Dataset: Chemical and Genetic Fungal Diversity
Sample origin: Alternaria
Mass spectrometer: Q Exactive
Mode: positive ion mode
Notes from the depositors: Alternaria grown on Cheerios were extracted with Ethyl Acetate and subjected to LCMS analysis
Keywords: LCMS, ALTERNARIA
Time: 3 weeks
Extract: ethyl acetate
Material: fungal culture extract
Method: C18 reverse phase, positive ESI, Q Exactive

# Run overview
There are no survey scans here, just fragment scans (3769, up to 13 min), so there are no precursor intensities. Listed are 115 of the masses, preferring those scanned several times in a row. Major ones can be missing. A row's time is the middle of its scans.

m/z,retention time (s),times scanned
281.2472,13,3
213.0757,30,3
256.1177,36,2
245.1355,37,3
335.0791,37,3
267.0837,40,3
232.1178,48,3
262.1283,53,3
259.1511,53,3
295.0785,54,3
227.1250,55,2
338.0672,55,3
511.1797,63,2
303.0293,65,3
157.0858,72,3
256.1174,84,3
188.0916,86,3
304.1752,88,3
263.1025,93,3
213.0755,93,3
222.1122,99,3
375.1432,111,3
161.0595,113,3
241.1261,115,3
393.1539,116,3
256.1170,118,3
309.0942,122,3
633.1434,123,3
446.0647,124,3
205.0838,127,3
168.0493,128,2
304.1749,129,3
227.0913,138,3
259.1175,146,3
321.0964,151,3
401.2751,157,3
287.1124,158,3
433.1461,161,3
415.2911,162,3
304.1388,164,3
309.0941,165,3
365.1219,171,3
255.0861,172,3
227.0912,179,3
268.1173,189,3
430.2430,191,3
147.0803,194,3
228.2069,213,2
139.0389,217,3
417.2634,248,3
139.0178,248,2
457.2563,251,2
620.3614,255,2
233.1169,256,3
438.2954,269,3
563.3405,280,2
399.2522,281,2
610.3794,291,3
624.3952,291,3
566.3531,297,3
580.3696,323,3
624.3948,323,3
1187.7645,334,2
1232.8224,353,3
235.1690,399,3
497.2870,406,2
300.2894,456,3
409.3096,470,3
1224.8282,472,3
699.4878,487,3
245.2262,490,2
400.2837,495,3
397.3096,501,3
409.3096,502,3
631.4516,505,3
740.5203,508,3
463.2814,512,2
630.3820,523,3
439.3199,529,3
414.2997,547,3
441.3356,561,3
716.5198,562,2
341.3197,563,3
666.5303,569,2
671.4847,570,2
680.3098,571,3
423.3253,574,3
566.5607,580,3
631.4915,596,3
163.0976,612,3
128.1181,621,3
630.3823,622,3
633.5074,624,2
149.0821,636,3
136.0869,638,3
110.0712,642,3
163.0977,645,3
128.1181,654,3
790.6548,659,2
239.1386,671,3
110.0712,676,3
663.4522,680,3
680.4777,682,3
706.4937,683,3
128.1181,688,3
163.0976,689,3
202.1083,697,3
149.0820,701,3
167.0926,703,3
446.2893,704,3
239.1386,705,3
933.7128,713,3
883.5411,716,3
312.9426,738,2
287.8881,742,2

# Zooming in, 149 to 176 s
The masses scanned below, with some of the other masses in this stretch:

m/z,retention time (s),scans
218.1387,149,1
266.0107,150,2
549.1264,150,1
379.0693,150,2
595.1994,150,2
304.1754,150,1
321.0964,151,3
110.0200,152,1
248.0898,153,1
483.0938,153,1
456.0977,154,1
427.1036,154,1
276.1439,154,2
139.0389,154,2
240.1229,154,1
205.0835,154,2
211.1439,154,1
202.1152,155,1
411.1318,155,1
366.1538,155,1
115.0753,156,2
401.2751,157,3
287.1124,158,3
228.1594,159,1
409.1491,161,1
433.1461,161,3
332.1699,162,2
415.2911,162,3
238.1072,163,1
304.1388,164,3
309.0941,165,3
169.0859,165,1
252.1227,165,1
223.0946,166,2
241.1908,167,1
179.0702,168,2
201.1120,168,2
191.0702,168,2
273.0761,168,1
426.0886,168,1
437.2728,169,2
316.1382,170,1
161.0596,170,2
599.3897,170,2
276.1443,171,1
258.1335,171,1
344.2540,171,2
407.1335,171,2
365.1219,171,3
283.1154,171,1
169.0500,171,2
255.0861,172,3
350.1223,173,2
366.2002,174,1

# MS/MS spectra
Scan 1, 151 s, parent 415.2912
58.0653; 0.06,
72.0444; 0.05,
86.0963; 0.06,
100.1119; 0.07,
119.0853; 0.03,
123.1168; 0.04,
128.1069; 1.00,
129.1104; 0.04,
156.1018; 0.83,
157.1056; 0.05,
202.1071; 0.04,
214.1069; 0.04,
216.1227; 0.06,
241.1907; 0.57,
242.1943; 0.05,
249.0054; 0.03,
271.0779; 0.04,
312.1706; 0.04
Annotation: Fragments with one fitting formula: 156.1018 C8H14NO2+, 128.1069 C7H14NO+, 100.1119 C6H14N+, 86.0963 C5H12N+, 58.0653 C3H8N+. Candidate ion formulas, none certain: C20H39N4O5+, score 0.37.

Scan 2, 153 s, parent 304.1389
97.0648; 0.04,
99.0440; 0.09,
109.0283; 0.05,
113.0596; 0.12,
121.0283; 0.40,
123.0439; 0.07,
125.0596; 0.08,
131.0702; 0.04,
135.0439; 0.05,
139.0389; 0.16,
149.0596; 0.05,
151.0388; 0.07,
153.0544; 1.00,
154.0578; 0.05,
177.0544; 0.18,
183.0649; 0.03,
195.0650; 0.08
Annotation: C13H22NO7+; most likely C13H18O7 as [M+NH4]+. No structure assigned.
Peak formulas, by exact mass: 99.0440 C5H7O2+; 109.0283 C6H5O2+ loss of C7H17NO5; 113.0596 C6H9O2+ loss of C7H13NO5; 121.0283 C7H5O2+; 123.0439 C7H7O2+ loss of C6H15NO5; 125.0596 C7H9O2+ loss of C6H13NO5; 135.0439 C8H7O2+; 139.0389 C7H7O3+ loss of C6H15NO4; 149.0596 C9H9O2+; 151.0388 C8H7O3+; 153.0544 C8H9O3+ loss of C5H13NO4; 177.0544 C10H9O3+; 195.0650 C10H11O4+

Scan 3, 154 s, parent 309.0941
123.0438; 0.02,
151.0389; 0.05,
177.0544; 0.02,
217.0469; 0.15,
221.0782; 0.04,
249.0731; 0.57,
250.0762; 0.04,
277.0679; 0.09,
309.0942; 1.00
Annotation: Comes out with scan 2, and together they fit one molecule, C13H18O7, as [M+NH4]+ there and [M+Na]+ here. So this ion is probably C13H18NaO7+.
Peak formulas, by exact mass: 151.0389 C8H7O3+ loss of C5H11NaO4; 217.0469 C10H10NaO4+ loss of C3H8O3; 221.0782 C10H14NaO4+ loss of C3H4O3; 249.0731 C11H14NaO5+ loss of C2H4O2; 277.0679 C12H14NaO6+ loss of CH4O; 309.0942 precursor

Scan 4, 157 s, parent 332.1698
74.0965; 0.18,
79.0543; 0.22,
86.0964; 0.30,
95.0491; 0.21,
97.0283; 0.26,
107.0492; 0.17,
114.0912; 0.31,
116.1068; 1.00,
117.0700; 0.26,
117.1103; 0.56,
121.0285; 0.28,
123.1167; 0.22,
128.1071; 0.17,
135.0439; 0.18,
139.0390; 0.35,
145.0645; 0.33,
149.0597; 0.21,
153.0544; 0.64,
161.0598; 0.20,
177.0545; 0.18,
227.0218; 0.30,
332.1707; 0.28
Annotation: Best ion formula, uncertain: C15H26NO7+.
Peak formulas, by exact mass: 74.0965 C4H12N+; 79.0543 C6H7+; 86.0964 C5H12N+; 95.0491 C6H7O+; 97.0283 C5H5O2+; 107.0492 C7H7O+; 114.0912 C6H12NO+; 116.1068 C6H14NO+; 117.0700 C9H9+; 121.0285 C7H5O2+; 123.1167 C9H15+; 128.1071 C7H14NO+; 135.0439 C8H7O2+; 139.0390 C7H7O3+ loss of C8H19NO4; 145.0645 C10H9O+; 149.0597 C9H9O2+; 153.0544 C8H9O3+ loss of C7H17NO4; 161.0598 C10H9O2+; 177.0545 C10H9O3+; 332.1707 precursor

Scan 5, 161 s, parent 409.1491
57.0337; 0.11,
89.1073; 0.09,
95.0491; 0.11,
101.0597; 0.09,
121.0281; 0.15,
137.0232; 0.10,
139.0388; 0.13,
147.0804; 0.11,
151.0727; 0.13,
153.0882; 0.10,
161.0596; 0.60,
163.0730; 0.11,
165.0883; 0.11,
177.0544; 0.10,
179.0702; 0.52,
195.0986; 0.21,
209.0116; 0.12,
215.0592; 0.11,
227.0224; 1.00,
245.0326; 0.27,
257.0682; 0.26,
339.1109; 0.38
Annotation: Best ion formula, uncertain: C20H25O9+. The call may need more than this one scan. Much of the strong signal is not assigned to this ion.

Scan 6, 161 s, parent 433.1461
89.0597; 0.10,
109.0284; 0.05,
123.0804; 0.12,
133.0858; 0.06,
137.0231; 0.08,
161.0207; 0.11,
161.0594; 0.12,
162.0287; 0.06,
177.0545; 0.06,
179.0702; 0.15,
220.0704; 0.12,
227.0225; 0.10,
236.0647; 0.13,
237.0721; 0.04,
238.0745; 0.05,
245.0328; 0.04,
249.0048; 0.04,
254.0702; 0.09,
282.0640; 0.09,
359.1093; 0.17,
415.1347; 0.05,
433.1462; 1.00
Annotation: Precursor loses H2O to 415.1347. Fragments with one fitting formula: 133.0858 C6H13O3+, 123.0804 C8H11O+, 109.0284 C6H5O2+, 89.0597 C4H9O2+. Often a marker: 133.0858 (polyethylene glycol unit), 89.0597 (polyethylene glycol unit); isomers are possible.

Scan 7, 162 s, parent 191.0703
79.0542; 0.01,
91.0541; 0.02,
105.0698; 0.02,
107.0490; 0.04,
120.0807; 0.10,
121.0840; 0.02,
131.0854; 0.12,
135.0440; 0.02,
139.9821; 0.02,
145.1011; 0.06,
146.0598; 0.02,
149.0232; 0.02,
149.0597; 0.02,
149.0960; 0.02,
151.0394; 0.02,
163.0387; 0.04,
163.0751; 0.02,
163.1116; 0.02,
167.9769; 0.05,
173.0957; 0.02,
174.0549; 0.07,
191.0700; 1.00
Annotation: Precursor loses CO to 163.0751, C2H4 to 163.0387, C2H2O to 149.0597, C3H2O3 to 105.0698. Fragments with one fitting formula: 131.0854 C10H11+, 107.0490 C7H7O+, 105.0698 C8H9+, 91.0541 C7H7+, 79.0542 C6H7+. Often a marker: 91.0541 (benzyl or tropylium); isomers are possible.

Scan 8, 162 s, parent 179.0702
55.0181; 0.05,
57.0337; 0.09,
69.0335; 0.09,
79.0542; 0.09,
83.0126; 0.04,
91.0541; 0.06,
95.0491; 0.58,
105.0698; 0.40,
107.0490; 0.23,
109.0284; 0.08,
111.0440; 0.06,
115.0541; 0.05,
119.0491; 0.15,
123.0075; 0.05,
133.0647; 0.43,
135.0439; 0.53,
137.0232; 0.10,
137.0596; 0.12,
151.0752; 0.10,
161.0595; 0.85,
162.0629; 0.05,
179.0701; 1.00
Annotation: Composition C10H11O3+; not identified further.
Peak formulas, by exact mass: 55.0181 C3H3O+ loss of C7H8O2; 57.0337 C3H5O+ loss of C7H6O2; 69.0335 C4H5O+ loss of C6H6O2; 79.0542 C6H7+ loss of C4H4O3; 83.0126 C4H3O2+ loss of C6H8O; 91.0541 C7H7+ loss of C3H4O3; 95.0491 C6H7O+ loss of C4H4O2; 105.0698 C8H9+ loss of C2H2O3; 107.0490 C7H7O+ loss of C3H4O2; 109.0284 C6H5O2+ loss of C4H6O; 111.0440 C6H7O2+ loss of C4H4O; 115.0541 C9H7+ loss of CH2O2 + H2O; 119.0491 C8H7O+ loss of C2H4O2; 133.0647 C9H9O+ loss of CH2O2; 135.0439 C8H7O2+ loss of C2H4O; 137.0232 C7H5O3+ loss of C3H6; 137.0596 C8H9O2+ loss of C2H2O; 151.0752 C9H11O2+ loss of CO; 161.0595 C10H9O2+ loss of H2O; 179.0701 precursor

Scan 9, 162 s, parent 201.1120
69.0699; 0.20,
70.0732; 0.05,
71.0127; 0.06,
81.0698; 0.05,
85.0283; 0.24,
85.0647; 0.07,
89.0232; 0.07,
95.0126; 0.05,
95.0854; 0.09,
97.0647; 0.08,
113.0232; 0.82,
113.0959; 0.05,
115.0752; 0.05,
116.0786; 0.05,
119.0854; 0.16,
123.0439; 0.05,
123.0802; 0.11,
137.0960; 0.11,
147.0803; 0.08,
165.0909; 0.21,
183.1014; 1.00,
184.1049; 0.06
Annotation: Composition C10H17O4+; not identified further.
Peak formulas, by exact mass: 69.0699 C5H9+ loss of C5H8O4; 71.0127 C3H3O2+ loss of C7H14O2; 81.0698 C6H9+ loss of C4H8O4; 85.0283 C4H5O2+ loss of C6H12O2; 85.0647 C5H9O+ loss of C5H8O3; 89.0232 C3H5O3+ loss of C7H12O; 95.0126 C5H3O2+; 95.0854 C7H11+ loss of C3H6O4; 97.0647 C6H9O+ loss of C4H8O3; 113.0232 C5H5O3+ loss of C5H12O; 113.0959 C7H13O+ loss of C3H4O3; 115.0752 C6H11O2+ loss of C4H6O2; 119.0854 C9H11+; 123.0439 C7H7O2+; 123.0802 C8H11O+ loss of C2H6O3; 137.0960 C9H13O+ loss of CH2O2 + H2O; 147.0803 C10H11O+ loss of 3 H2O; 165.0909 C10H13O2+ loss of 2 H2O; 183.1014 C10H15O3+ loss of H2O

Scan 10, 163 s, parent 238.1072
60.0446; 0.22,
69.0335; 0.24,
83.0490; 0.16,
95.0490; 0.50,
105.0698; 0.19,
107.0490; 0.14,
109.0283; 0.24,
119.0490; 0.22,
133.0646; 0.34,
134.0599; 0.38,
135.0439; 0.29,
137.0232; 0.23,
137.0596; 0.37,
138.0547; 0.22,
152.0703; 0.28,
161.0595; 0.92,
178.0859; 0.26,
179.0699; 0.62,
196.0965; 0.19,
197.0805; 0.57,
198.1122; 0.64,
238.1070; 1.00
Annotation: Composition C12H16NO4+; not identified further.
Peak formulas, by exact mass: 60.0446 C2H6NO+ loss of C10H10O3; 69.0335 C4H5O+ loss of C8H11NO3; 83.0490 C5H7O+ loss of C7H9NO3; 95.0490 C6H7O+ loss of C6H9NO3; 105.0698 C8H9+ loss of C4H7NO4; 107.0490 C7H7O+ loss of C5H9NO3; 109.0283 C6H5O2+ loss of C6H11NO2; 119.0490 C8H7O+ loss of C4H9NO3; 133.0646 C9H9O+ loss of C3H7NO3; 134.0599 C8H8NO+ loss of C4H8O3; 135.0439 C8H7O2+ loss of C4H9NO2; 137.0232 C7H5O3+ loss of C5H11NO; 137.0596 C8H9O2+ loss of C4H7NO2; 138.0547 C7H8NO2+ loss of C5H8O2; 152.0703 C8H10NO2+ loss of C4H6O2; 161.0595 C10H9O2+ loss of C2H7NO2; 178.0859 C10H12NO2+ loss of C2H4O2; 179.0699 C10H11O3+ loss of C2H5NO; 196.0965 C10H14NO3+ loss of C2H2O; 197.0805 C10H13O4+ loss of C2H3N; 238.1070 precursor

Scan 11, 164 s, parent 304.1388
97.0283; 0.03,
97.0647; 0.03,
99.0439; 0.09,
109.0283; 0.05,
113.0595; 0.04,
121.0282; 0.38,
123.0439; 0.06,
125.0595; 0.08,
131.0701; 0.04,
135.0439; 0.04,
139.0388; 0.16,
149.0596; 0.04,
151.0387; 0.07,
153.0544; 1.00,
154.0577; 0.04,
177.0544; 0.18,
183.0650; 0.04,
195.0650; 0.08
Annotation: C13H22NO7+; most likely C13H18O7 as [M+NH4]+. No structure assigned.
Peak formulas, by exact mass: 99.0439 C5H7O2+; 109.0283 C6H5O2+ loss of C7H17NO5; 113.0595 C6H9O2+ loss of C7H13NO5; 121.0282 C7H5O2+; 123.0439 C7H7O2+ loss of C6H15NO5; 125.0595 C7H9O2+ loss of C6H13NO5; 131.0701 C6H11O3+ loss of C7H11NO4; 139.0388 C7H7O3+ loss of C6H15NO4; 149.0596 C9H9O2+; 151.0387 C8H7O3+; 153.0544 C8H9O3+ loss of C5H13NO4; 177.0544 C10H9O3+; 195.0650 C10H11O4+

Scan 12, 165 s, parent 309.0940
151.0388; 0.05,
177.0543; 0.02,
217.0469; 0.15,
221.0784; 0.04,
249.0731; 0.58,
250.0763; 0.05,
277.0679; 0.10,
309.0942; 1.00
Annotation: Elutes with scan 2, and the two masses fit one molecule, C13H18O7, as [M+NH4]+ there and [M+Na]+ here. The ion is then C13H18NaO7+.
Peak formulas, by exact mass: 151.0388 C8H7O3+ loss of C5H11NaO4; 217.0469 C10H10NaO4+ loss of C3H8O3; 221.0784 C10H14NaO4+ loss of C3H4O3; 249.0731 C11H14NaO5+ loss of C2H4O2; 277.0679 C12H14NaO6+ loss of CH4O; 309.0942 precursor

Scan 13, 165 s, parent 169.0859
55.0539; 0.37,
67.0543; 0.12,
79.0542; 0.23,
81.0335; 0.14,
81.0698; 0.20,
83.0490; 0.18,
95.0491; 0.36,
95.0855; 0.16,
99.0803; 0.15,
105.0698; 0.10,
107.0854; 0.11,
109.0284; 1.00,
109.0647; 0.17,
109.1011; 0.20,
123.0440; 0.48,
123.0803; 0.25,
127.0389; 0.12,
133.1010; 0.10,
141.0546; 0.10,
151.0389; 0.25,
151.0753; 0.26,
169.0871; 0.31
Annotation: C9H13O3+; most likely C9H12O3 as [M+H]+. No structure assigned.
Peak formulas, by exact mass: 55.0539 C4H7+ loss of C5H6O3; 67.0543 C5H7+ loss of C4H6O3; 79.0542 C6H7+ loss of C3H6O3; 81.0335 C5H5O+ loss of C4H8O2; 81.0698 C6H9+ loss of C3H4O3; 83.0490 C5H7O+ loss of C4H6O2; 95.0491 C6H7O+ loss of C3H6O2; 95.0855 C7H11+ loss of C2H2O3; 99.0803 C6H11O+ loss of C3H2O2; 105.0698 C8H9+ loss of CH2O2 + H2O; 107.0854 C8H11+ loss of CH2O3; 109.0284 C6H5O2+ loss of C3H8O; 109.0647 C7H9O+ loss of C2H4O2; 123.0440 C7H7O2+ loss of C2H6O; 123.0803 C8H11O+ loss of CH2O2; 127.0389 C6H7O3+ loss of C3H6; 141.0546 C7H9O3+ loss of C2H4; 151.0753 C9H11O2+ loss of H2O; 169.0871 precursor

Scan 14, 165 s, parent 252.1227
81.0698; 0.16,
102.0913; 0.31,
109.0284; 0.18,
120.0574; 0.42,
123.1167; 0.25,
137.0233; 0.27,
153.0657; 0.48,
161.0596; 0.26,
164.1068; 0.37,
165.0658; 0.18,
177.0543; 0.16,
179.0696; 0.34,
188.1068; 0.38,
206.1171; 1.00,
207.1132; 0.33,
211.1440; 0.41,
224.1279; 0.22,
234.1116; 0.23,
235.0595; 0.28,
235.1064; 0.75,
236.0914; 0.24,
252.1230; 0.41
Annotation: C13H18NO4+; most likely C13H17NO4 as [M+H]+. No structure assigned. Class: Carboxylic acids and derivatives.
Peak formulas, by exact mass: 81.0698 C6H9+ loss of C7H9NO4; 102.0913 C5H12NO+ loss of C8H6O3; 109.0284 C6H5O2+ loss of C7H13NO2; 120.0574 C8H8O+•; 123.1167 C9H15+ loss of C4H3NO4; 137.0233 C7H5O3+ loss of C6H13NO; 161.0596 C10H9O2+ loss of C3H9NO2; 164.1068 C10H14NO+ loss of C3H4O3; 177.0543 C10H9O3+ loss of C3H9NO; 179.0696 C10H11O3+ loss of C3H7NO; 188.1068 C12H14NO+ loss of CH2O2 + H2O; 206.1171 C12H16NO2+ loss of CH2O2; 224.1279 C12H18NO3+ loss of CO; 234.1116 C13H16NO3+ loss of H2O; 236.0914 C12H14NO4+ loss of CH4; 252.1230 precursor

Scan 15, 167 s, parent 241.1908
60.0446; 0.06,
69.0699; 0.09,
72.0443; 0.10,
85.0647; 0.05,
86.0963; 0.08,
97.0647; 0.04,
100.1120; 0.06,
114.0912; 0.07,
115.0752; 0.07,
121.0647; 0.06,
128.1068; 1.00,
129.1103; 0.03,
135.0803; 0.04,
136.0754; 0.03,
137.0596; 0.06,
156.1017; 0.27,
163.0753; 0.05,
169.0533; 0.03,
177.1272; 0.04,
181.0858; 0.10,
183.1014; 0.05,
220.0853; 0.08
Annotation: Best ion formula, uncertain: C13H25N2O2+.
Peak formulas, by exact mass: 60.0446 C2H6NO+ loss of C11H19NO; 69.0699 C5H9+ loss of C8H16N2O2; 72.0443 C3H6NO+ loss of C10H19NO; 85.0647 C5H9O+ loss of C8H16N2O; 86.0963 C5H12N+ loss of C8H13NO2; 100.1120 C6H14N+ loss of C7H11NO2; 114.0912 C6H12NO+ loss of C7H13NO; 115.0752 C6H11O2+ loss of C7H14N2; 121.0647 C8H9O+; 128.1068 C7H14NO+ loss of C6H11NO; 156.1017 C8H14NO2+ loss of C5H11N

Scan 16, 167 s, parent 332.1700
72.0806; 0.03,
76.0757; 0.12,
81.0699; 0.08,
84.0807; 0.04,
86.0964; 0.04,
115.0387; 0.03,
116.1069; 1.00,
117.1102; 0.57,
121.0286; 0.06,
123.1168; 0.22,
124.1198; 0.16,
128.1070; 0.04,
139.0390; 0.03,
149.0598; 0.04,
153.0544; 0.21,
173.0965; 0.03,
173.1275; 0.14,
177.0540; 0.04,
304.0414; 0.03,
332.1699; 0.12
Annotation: Best ion formula, uncertain: C15H26NO7+. Another ion of the same compound would help confirm this.
Peak formulas, by exact mass: 76.0757 C3H10NO+; 81.0699 C6H9+; 116.1069 C6H14NO+; 121.0286 C7H5O2+; 123.1168 C9H15+; 128.1070 C7H14NO+; 153.0544 C8H9O3+ loss of C7H17NO4; 177.0540 C10H9O3+; 332.1699 precursor

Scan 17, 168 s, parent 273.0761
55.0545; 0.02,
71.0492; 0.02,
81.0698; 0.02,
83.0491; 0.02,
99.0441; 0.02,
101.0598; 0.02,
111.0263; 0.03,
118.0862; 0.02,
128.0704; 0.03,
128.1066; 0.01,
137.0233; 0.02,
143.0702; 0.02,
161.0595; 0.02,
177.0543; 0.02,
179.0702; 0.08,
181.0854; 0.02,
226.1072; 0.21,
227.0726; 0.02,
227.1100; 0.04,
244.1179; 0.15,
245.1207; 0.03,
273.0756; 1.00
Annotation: Best ion formula, uncertain: C15H13O5+. This scan alone may not settle the call.

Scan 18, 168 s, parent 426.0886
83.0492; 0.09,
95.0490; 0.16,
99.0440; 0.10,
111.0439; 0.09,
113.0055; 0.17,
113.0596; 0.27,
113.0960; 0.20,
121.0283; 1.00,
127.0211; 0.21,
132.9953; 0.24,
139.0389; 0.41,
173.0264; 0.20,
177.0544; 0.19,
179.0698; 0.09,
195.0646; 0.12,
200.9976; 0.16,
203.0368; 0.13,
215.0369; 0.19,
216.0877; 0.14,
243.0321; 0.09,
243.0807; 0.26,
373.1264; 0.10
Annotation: C15H24NO9S2+; most likely C15H20O9S2 as [M+NH4]+. No structure assigned. This scan alone may not settle the call.
Peak formulas, by exact mass: 83.0492 C5H7O+; 95.0490 C6H7O+; 99.0440 C5H7O2+; 111.0439 C6H7O2+; 113.0055 C5H5OS+; 113.0596 C6H9O2+; 113.0960 C7H13O+; 121.0283 C7H5O2+; 127.0211 C6H7OS+; 132.9953 C4H5O3S+; 139.0389 C7H7O3+; 173.0264 C7H9O3S+; 177.0544 C10H9O3+; 179.0698 C10H11O3+; 195.0646 C10H11O4+; 203.0368 C8H11O4S+; 215.0369 C9H11O4S+; 216.0877 C10H18NS2+; 243.0321 C10H11O5S+ loss of C5H13NO4S

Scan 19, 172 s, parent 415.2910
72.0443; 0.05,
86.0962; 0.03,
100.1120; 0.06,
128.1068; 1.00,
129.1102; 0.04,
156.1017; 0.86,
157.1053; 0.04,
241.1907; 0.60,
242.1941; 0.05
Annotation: Candidate ion formulas, none certain: C20H39N4O5+, score 0.84. Top candidate: [M+H]+ of C20H38N4O5. If C20H39N4O5+: fragments: 241.1907 C13H25N2O2+, 156.1017 C8H14NO2+, 128.1068 C7H14NO+, 100.1120 C6H14N+, 72.0443 C3H6NO+.

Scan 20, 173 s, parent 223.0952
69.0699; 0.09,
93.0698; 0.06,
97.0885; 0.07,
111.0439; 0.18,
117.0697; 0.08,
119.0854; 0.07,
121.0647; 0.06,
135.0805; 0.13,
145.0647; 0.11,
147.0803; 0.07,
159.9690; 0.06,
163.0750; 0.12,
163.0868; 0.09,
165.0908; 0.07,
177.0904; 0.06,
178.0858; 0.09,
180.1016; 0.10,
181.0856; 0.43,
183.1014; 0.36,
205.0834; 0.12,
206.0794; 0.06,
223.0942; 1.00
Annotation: Precursor loses C2H2O to 181.0856, CH2O2 to 177.0904, C2H4O2 to 163.0750. Fragments with one fitting formula: 135.0805 C9H11O+, 121.0647 C8H9O+, 119.0854 C9H11+, 117.0697 C9H9+, 111.0439 C6H7O2+, 93.0698 C7H9+, 69.0699 C5H9+.

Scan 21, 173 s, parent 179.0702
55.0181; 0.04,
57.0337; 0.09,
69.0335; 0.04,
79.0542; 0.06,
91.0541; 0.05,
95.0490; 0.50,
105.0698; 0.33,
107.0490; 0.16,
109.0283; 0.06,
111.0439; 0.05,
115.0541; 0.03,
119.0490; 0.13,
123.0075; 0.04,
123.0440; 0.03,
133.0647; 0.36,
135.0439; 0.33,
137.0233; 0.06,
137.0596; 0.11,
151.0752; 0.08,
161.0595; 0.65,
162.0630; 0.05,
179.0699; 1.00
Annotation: Composition C10H11O3+; not identified further.
Peak formulas, by exact mass: 55.0181 C3H3O+ loss of C7H8O2; 57.0337 C3H5O+ loss of C7H6O2; 69.0335 C4H5O+ loss of C6H6O2; 79.0542 C6H7+ loss of C4H4O3; 91.0541 C7H7+ loss of C3H4O3; 95.0490 C6H7O+ loss of C4H4O2; 105.0698 C8H9+ loss of C2H2O3; 107.0490 C7H7O+ loss of C3H4O2; 109.0283 C6H5O2+ loss of C4H6O; 111.0439 C6H7O2+ loss of C4H4O; 115.0541 C9H7+ loss of CH2O2 + H2O; 119.0490 C8H7O+ loss of C2H4O2; 123.0440 C7H7O2+ loss of C3H4O; 133.0647 C9H9O+ loss of CH2O2; 135.0439 C8H7O2+ loss of C2H4O; 137.0233 C7H5O3+ loss of C3H6; 137.0596 C8H9O2+ loss of C2H2O; 151.0752 C9H11O2+ loss of CO; 161.0595 C10H9O2+ loss of H2O; 179.0699 precursor

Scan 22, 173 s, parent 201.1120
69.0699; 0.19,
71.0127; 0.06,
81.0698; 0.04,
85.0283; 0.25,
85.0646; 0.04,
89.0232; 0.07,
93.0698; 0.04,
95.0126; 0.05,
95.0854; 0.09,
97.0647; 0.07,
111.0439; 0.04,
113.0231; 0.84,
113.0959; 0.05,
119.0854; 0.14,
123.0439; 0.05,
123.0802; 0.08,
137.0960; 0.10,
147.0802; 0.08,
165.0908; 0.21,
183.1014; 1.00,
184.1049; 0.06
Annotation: Composition C10H17O4+; not identified further.
Peak formulas, by exact mass: 69.0699 C5H9+ loss of C5H8O4; 71.0127 C3H3O2+ loss of C7H14O2; 85.0283 C4H5O2+ loss of C6H12O2; 85.0646 C5H9O+ loss of C5H8O3; 89.0232 C3H5O3+ loss of C7H12O; 95.0126 C5H3O2+; 95.0854 C7H11+ loss of C3H6O4; 97.0647 C6H9O+ loss of C4H8O3; 113.0231 C5H5O3+ loss of C5H12O; 113.0959 C7H13O+ loss of C3H4O3; 119.0854 C9H11+; 123.0439 C7H7O2+; 123.0802 C8H11O+ loss of C2H6O3; 137.0960 C9H13O+ loss of CH2O2 + H2O; 147.0802 C10H11O+ loss of 3 H2O; 165.0908 C10H13O2+ loss of 2 H2O; 183.1014 C10H15O3+ loss of H2O

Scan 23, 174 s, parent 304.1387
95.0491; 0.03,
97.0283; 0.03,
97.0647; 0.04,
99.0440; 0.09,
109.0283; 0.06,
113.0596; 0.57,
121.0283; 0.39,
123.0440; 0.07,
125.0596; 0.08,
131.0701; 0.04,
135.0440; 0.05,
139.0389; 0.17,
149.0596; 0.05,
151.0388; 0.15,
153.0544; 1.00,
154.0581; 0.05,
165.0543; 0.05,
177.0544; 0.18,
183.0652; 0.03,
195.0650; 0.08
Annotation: C13H22NO7+; most likely C13H18O7 as [M+NH4]+. No structure assigned.
Peak formulas, by exact mass: 99.0440 C5H7O2+; 109.0283 C6H5O2+ loss of C7H17NO5; 113.0596 C6H9O2+ loss of C7H13NO5; 121.0283 C7H5O2+; 123.0440 C7H7O2+ loss of C6H15NO5; 125.0596 C7H9O2+ loss of C6H13NO5; 131.0701 C6H11O3+ loss of C7H11NO4; 135.0440 C8H7O2+; 139.0389 C7H7O3+ loss of C6H15NO4; 149.0596 C9H9O2+; 151.0388 C8H7O3+; 153.0544 C8H9O3+ loss of C5H13NO4; 165.0543 C9H9O3+; 177.0544 C10H9O3+; 195.0650 C10H11O4+

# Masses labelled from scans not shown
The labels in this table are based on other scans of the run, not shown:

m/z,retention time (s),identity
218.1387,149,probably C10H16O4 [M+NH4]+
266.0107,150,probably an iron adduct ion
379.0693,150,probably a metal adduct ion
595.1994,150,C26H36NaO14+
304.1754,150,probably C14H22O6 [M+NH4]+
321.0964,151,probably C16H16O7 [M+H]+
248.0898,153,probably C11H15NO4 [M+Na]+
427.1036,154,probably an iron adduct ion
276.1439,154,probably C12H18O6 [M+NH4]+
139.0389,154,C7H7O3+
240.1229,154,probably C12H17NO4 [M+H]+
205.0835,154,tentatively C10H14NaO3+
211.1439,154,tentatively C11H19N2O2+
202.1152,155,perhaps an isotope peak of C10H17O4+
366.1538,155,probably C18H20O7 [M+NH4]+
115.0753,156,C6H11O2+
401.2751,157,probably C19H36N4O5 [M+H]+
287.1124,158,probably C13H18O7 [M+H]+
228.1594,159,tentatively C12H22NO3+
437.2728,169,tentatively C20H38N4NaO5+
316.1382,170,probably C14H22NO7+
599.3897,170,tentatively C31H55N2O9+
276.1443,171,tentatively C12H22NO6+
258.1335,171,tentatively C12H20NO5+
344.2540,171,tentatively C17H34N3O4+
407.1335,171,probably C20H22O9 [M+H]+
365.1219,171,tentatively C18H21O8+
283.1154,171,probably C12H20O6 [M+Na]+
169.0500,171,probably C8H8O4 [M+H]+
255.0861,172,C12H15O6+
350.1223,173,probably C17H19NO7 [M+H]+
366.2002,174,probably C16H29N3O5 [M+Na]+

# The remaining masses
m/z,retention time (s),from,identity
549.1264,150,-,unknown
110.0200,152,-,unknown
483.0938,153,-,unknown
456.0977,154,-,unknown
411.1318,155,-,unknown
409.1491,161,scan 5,tentatively C20H25O9+ (the spectrum may be mixed)
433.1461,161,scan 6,unknown
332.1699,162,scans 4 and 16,tentatively C15H26NO7+
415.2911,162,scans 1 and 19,unknown
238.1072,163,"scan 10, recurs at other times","C12H16NO4+ (perhaps background, or a peak's tail)"
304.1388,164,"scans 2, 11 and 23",probably C13H18O7 [M+NH4]+
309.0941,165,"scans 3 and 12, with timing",probably [M+Na]+ of the molecule that gives 304.1388 (C13H18O7)
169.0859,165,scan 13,probably C9H12O3 [M+H]+
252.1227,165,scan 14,probably C13H17NO4 [M+H]+
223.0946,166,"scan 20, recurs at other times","unknown (perhaps background, or a peak's tail)"
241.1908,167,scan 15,tentatively C13H25N2O2+
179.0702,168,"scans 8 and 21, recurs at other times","C10H11O3+ (perhaps background, or a peak's tail)"
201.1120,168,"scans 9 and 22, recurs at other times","C10H17O4+ (perhaps background, or a peak's tail)"
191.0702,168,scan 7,unknown
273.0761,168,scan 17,tentatively C15H13O5+
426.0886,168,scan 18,probably C15H20O9S2 [M+NH4]+
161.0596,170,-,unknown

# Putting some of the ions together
- At 164 s, 2 masses probably come from one molecule, C13H18O7: 304.1388 [M+NH4]+ and 309.0941 [M+Na]+.